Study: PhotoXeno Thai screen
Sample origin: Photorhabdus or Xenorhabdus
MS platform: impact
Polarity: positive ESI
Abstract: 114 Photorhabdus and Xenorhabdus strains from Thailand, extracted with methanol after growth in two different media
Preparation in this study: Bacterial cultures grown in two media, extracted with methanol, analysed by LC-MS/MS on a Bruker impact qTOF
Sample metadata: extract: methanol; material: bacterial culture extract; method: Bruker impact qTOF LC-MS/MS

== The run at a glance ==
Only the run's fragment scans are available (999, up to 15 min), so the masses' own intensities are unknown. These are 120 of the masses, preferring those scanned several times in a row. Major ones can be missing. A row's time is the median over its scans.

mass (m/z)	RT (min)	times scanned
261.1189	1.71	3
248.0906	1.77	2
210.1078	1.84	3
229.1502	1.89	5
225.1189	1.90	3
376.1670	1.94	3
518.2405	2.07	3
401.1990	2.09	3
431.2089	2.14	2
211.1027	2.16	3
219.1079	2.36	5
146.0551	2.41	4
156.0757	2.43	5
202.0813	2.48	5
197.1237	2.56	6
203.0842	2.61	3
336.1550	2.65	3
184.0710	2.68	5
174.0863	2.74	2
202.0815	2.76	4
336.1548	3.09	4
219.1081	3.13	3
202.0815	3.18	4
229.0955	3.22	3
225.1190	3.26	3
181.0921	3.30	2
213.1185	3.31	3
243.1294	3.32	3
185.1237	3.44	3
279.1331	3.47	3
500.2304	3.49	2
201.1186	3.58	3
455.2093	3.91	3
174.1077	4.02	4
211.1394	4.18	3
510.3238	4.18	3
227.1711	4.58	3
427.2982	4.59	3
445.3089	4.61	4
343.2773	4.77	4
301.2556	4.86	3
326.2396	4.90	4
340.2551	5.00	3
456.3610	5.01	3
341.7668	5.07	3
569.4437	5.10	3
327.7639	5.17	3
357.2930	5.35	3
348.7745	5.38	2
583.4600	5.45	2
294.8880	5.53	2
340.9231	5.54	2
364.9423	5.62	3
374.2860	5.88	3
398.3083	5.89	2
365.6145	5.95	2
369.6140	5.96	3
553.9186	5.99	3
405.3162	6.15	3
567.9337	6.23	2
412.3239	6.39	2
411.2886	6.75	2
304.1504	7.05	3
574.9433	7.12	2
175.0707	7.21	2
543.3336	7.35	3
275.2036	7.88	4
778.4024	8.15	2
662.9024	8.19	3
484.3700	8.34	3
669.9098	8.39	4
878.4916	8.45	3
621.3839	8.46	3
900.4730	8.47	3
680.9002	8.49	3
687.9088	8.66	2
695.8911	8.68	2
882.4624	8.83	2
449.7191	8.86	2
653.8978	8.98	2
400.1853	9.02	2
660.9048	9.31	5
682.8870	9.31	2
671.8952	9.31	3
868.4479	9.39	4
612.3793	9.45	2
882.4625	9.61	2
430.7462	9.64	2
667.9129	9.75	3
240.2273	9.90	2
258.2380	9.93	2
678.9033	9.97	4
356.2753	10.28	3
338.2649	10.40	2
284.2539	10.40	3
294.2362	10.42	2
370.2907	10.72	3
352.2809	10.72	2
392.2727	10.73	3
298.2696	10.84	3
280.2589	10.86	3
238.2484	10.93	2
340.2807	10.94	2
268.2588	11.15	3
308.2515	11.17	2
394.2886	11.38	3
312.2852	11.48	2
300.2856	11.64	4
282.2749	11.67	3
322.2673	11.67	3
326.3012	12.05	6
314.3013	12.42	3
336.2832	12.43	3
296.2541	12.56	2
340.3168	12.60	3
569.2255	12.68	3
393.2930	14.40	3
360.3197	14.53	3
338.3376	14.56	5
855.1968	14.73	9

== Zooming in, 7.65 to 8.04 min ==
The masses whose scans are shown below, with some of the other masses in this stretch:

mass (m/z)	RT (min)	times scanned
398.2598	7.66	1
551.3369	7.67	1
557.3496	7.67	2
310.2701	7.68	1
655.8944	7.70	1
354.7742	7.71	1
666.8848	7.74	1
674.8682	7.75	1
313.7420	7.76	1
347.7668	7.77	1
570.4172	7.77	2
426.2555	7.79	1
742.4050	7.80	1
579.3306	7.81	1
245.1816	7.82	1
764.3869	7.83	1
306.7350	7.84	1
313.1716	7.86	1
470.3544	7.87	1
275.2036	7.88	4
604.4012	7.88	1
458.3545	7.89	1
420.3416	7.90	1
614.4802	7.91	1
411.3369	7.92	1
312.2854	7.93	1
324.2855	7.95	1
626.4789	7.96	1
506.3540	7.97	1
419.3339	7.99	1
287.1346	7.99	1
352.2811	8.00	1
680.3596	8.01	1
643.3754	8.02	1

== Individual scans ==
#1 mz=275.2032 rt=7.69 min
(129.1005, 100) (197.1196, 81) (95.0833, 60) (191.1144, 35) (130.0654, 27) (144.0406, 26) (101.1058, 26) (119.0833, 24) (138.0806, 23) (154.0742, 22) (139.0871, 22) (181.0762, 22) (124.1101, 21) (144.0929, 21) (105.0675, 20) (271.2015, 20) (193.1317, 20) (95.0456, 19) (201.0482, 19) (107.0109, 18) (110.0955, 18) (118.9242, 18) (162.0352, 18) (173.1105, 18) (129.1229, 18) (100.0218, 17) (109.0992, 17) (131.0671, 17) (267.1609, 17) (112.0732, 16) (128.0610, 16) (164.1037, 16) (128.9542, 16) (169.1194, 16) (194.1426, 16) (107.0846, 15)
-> By mass alone: 101.1058 C5H13N2+.

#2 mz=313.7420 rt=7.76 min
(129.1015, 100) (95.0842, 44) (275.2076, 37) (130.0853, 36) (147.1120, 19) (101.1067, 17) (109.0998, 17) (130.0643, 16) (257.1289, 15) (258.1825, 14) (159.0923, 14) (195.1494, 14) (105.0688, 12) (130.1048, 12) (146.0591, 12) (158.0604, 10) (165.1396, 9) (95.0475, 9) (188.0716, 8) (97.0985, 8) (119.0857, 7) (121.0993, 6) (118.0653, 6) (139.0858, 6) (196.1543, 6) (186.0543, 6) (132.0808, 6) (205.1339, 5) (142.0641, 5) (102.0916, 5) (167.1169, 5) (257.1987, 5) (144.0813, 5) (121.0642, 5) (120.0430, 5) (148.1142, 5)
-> By mass alone: 101.1067 C5H13N2+.

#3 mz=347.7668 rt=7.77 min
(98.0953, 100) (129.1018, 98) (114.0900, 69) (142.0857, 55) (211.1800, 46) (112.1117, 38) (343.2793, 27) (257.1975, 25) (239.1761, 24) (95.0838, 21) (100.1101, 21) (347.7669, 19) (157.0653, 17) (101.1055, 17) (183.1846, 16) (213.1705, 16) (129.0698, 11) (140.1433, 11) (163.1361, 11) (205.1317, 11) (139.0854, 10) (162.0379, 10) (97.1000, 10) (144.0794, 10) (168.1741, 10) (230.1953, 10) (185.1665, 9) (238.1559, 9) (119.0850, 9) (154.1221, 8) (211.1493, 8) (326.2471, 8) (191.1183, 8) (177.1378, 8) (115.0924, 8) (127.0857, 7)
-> By mass alone: 140.1433 C9H18N+, 112.1117 C7H14N+, 101.1055 C5H13N2+, 100.1101 C6H14N+, 98.0953 C6H12N+, 97.1000 C7H13+.

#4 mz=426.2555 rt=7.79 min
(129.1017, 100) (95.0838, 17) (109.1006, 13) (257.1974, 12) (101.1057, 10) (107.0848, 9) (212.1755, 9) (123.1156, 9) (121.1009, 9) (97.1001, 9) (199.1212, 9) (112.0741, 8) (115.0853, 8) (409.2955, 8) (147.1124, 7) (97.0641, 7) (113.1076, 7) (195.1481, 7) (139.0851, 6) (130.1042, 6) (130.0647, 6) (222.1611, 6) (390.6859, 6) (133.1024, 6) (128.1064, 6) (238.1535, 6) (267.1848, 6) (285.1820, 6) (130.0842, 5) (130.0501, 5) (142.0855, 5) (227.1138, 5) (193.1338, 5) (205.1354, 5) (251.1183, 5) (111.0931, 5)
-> By mass alone: 115.0853 C5H11N2O+, 113.1076 C6H13N2+, 101.1057 C5H13N2+, 97.1001 C7H13+.

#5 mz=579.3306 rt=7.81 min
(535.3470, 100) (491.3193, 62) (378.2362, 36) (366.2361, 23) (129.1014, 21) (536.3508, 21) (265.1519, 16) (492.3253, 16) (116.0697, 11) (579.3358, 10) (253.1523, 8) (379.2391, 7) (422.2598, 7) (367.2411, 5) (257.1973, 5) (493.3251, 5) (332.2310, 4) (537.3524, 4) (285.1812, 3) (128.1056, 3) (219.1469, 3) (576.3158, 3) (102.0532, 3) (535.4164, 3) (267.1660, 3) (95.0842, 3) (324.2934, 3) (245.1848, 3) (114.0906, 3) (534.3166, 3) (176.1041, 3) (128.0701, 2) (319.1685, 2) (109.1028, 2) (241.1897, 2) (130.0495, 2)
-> Best ion formula, uncertain: C27H48N4NaO8+. This ion alone may not settle the call.
Assigned peaks:
- 579.3358: C27H48N4NaO8+ (precursor)
- 535.3470: C26H48N4NaO6+
- 116.0697: C5H10NO2+

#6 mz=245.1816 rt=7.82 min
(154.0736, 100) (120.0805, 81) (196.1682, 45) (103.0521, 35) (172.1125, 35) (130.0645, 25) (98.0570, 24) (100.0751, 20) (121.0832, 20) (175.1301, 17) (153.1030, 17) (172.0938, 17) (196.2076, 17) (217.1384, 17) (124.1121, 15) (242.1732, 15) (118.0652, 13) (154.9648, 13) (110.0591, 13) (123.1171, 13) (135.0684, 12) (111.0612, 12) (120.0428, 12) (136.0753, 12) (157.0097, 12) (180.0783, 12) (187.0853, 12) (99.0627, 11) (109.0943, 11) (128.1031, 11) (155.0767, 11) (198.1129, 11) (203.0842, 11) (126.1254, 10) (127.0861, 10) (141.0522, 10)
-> By mass alone: 126.1254 C8H16N+, 124.1121 C8H14N+.

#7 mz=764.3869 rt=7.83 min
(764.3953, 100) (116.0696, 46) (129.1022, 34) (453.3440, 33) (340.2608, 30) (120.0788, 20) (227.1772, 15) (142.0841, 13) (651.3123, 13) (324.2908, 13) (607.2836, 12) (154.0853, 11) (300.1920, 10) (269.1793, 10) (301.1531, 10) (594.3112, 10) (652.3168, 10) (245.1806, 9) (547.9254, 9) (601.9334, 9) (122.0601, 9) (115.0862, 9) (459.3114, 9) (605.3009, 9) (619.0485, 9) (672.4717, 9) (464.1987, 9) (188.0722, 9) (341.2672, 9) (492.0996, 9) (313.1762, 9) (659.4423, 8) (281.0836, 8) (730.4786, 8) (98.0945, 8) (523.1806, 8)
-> Best ion formula, uncertain: C37H55N7NaO9+. A better scan would help confirm this.
Assigned peaks:
- 764.3953: C37H55N7NaO9+ (precursor)
- 492.0996: C22H19N3NaO9+
- 324.2908: C20H38NO2+
- 154.0853: C8H12NO2+
- 122.0601: C7H8NO+
- 116.0696: C5H10NO2+
- 115.0862: C5H11N2O+
- 98.0945: C6H12N+

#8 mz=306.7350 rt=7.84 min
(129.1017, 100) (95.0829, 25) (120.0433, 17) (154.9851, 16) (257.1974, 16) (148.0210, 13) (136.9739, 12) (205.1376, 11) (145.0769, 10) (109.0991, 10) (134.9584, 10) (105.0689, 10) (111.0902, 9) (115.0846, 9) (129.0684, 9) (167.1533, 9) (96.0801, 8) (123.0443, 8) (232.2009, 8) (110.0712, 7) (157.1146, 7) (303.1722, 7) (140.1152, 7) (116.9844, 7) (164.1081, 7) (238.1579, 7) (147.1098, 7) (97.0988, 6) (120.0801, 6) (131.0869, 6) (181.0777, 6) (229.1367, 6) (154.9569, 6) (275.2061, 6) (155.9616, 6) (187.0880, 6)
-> By mass alone: 97.0988 C7H13+.

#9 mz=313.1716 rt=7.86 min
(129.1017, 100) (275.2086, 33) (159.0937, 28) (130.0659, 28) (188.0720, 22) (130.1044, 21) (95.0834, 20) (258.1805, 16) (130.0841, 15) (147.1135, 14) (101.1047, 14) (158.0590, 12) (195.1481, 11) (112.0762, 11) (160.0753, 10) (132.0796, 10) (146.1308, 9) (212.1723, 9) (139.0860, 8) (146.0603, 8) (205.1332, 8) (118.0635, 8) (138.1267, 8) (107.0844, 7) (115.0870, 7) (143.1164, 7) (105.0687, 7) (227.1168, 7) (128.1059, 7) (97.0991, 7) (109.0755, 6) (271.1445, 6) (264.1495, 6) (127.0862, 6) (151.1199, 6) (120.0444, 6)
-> By mass alone: 115.0870 C5H11N2O+, 97.0991 C7H13+.

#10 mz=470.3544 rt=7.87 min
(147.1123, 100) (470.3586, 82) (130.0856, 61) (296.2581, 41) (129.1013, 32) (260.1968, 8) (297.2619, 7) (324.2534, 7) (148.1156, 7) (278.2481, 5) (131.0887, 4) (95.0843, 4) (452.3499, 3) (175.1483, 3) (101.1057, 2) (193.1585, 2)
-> Best ion formula, uncertain: C25H48N3O5+.
Assigned peaks:
- 470.3586: C25H48N3O5+ (precursor)
- 324.2534: C19H34NO3+
- 296.2581: C18H34NO2+
- 278.2481: C18H32NO+
- 260.1968: C12H26N3O3+
- 147.1123: C6H15N2O2+
- 130.0856: C6H12NO2+

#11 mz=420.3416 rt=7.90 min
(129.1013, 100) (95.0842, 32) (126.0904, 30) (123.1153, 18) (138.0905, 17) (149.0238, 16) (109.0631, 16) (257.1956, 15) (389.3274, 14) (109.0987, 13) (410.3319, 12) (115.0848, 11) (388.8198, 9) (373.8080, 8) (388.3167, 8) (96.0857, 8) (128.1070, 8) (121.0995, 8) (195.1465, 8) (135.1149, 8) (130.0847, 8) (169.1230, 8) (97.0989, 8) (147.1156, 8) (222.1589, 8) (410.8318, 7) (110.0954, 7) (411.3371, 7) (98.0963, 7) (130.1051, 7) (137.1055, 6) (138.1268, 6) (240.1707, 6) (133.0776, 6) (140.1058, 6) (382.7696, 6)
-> Candidate ion formulas, none certain: C21H46N3O5+, score 0.11. By mass alone: 169.1230 C10H17O2+, 115.0848 C5H11N2O+, 98.0963 C6H12N+, 97.0989 C7H13+.

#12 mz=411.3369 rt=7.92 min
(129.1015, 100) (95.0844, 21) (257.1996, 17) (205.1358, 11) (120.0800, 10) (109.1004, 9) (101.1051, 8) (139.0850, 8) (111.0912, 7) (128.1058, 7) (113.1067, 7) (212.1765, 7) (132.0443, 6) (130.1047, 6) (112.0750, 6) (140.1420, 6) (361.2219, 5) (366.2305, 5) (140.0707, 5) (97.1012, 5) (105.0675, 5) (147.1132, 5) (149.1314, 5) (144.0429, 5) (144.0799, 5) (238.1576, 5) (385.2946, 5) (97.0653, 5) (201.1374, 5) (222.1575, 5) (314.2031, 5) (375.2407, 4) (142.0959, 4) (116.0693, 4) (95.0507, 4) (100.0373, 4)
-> By mass alone: 140.1420 C9H18N+, 113.1067 C6H13N2+, 101.1051 C5H13N2+, 97.1012 C7H13+.

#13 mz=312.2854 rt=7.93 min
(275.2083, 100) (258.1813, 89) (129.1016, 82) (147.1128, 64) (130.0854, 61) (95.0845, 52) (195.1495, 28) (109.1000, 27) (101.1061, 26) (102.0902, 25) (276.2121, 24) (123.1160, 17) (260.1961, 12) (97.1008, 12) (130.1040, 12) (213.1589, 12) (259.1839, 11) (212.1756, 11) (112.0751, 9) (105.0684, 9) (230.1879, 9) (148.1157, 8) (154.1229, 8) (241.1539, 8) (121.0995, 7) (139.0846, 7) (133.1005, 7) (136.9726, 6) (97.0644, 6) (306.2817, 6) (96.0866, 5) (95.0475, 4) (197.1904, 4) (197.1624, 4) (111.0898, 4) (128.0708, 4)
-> By mass alone: 101.1061 C5H13N2+, 97.1008 C7H13+.

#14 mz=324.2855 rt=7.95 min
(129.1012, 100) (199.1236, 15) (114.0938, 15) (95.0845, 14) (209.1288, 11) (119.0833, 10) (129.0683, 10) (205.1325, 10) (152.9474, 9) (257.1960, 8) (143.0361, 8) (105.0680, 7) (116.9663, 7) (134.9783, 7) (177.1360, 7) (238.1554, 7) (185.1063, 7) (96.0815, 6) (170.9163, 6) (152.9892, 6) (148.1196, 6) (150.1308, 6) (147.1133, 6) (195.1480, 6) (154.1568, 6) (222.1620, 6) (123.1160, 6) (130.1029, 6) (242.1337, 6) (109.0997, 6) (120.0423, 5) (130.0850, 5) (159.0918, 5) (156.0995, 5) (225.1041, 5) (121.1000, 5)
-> By mass alone: 154.1568 C10H20N+, 96.0815 C6H10N+.

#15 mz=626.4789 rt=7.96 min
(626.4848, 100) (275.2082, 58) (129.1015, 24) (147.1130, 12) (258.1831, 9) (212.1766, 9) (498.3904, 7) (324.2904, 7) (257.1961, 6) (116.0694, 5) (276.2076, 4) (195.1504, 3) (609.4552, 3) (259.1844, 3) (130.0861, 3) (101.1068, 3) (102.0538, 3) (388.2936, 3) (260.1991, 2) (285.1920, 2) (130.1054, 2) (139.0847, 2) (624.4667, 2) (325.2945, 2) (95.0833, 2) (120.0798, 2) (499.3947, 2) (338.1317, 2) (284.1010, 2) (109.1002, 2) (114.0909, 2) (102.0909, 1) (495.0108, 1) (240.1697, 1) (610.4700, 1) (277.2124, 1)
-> C33H64N5O6+; most likely C33H63N5O6 as [M+H]+. No structure assigned.
Assigned peaks:
- 626.4848: C33H64N5O6+ (precursor)
- 609.4552: C33H61N4O6+
- 324.2904: C20H38NO2+
- 276.2076: C16H26N3O+
- 260.1991: C17H26NO+
- 258.1831: C17H24NO+
- 257.1961: C12H25N4O2+
- 147.1130: C6H15N2O2+
- 130.0861: C6H12NO2+
- 116.0694: C5H10NO2+
- 102.0538: C4H8NO2+
- 101.1068: C5H13N2+

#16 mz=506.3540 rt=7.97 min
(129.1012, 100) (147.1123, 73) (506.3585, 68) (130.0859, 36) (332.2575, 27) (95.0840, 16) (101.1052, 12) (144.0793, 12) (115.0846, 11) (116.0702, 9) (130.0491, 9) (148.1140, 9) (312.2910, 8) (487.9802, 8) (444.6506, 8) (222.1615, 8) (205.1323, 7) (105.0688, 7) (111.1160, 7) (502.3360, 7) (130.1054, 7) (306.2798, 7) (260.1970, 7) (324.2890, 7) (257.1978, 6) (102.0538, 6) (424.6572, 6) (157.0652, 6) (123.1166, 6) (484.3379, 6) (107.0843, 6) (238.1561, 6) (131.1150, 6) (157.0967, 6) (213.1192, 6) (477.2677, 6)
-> C28H48N3O5+; most likely C28H47N3O5 as [M+H]+. No structure assigned. A better scan would help confirm this.
Assigned peaks:
- 506.3585: C28H48N3O5+ (precursor)
- 332.2575: C21H34NO2+
- 324.2890: C20H38NO2+
- 312.2910: C19H38NO2+
- 306.2798: C20H36NO+
- 257.1978: C17H25N2+
- 205.1323: C12H17N2O+
- 157.0967: C7H13N2O2+
- 157.0652: C11H9O+
- 147.1123: C6H15N2O2+
- 144.0793: C10H10N+
- 130.0859: C6H12NO2+
- 130.0491: C5H8NO3+
- 123.1166: C9H15+
- 116.0702: C5H10NO2+
- 115.0846: C5H11N2O+
- 111.1160: C8H15+
- 107.0843: C8H11+
- 105.0688: C8H9+
- 102.0538: C4H8NO2+
- 101.1052: C5H13N2+
- 95.0840: C7H11+

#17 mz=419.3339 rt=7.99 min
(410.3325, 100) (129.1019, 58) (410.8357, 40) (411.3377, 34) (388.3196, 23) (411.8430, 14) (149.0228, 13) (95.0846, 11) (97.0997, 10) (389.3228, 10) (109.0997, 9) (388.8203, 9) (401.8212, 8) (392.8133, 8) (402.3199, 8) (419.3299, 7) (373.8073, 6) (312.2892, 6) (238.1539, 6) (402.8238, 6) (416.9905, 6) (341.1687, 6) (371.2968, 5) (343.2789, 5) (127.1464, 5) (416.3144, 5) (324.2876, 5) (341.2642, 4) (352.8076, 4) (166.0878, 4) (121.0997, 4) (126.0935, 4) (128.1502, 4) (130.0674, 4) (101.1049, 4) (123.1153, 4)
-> By mass alone: 127.1464 C9H19+, 97.0997 C7H13+.

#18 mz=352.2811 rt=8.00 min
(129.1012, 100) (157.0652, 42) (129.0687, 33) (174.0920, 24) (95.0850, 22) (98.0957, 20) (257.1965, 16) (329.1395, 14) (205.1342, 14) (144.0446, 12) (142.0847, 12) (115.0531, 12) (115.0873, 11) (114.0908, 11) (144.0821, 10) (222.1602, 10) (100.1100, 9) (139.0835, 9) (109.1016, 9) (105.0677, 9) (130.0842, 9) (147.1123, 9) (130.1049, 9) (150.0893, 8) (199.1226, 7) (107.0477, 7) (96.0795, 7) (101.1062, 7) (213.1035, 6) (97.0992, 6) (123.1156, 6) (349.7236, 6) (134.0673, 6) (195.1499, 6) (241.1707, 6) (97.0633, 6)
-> By mass alone: 115.0873 C5H11N2O+, 109.1016 C8H13+, 101.1062 C5H13N2+, 100.1100 C6H14N+, 98.0957 C6H12N+, 97.0992 C7H13+.

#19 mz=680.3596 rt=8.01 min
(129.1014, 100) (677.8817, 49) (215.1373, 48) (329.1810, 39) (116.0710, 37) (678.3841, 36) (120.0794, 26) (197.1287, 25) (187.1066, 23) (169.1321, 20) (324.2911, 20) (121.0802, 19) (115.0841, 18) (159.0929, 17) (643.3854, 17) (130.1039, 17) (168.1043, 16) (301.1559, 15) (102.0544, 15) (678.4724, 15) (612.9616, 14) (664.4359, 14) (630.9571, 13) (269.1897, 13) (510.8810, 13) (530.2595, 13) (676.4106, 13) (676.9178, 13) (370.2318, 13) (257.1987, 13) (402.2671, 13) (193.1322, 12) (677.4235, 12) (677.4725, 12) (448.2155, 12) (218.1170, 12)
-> By mass alone: 116.0710 C5H10NO2+, 115.0841 C5H11N2O+, 102.0544 C4H8NO2+.

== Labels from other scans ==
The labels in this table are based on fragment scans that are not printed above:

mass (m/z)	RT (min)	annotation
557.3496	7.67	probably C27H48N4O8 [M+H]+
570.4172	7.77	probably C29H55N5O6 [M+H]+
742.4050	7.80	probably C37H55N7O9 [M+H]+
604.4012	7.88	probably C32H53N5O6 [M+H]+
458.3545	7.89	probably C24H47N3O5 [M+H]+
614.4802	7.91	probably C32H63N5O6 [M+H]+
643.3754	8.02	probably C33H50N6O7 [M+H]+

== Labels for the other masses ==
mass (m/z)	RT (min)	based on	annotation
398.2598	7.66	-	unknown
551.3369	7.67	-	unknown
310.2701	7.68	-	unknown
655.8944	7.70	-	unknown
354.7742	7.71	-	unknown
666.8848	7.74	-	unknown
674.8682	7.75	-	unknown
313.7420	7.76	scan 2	unknown
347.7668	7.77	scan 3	unknown
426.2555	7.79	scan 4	unknown
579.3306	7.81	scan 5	tentatively C27H48N4NaO8+
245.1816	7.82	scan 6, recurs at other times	unknown (perhaps background, or a peak's tail)
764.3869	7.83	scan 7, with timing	probably [M+Na]+ of the molecule that gives 742.4050 (C37H55N7O9)
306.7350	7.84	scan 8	unknown
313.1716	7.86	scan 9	unknown
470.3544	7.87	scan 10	tentatively C25H48N3O5+
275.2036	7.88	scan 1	unknown
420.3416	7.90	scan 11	unknown
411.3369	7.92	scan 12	unknown
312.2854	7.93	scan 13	unknown
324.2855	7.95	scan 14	unknown
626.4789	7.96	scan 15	probably C33H63N5O6 [M+H]+
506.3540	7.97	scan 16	probably C28H47N3O5 [M+H]+
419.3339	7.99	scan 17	unknown
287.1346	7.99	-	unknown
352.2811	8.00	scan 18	unknown
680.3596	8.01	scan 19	unknown

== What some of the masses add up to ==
- At 7.80 min, 2 masses probably come from one molecule, C37H55N7O9: 742.4050 [M+H]+ and 764.3869 [M+Na]+.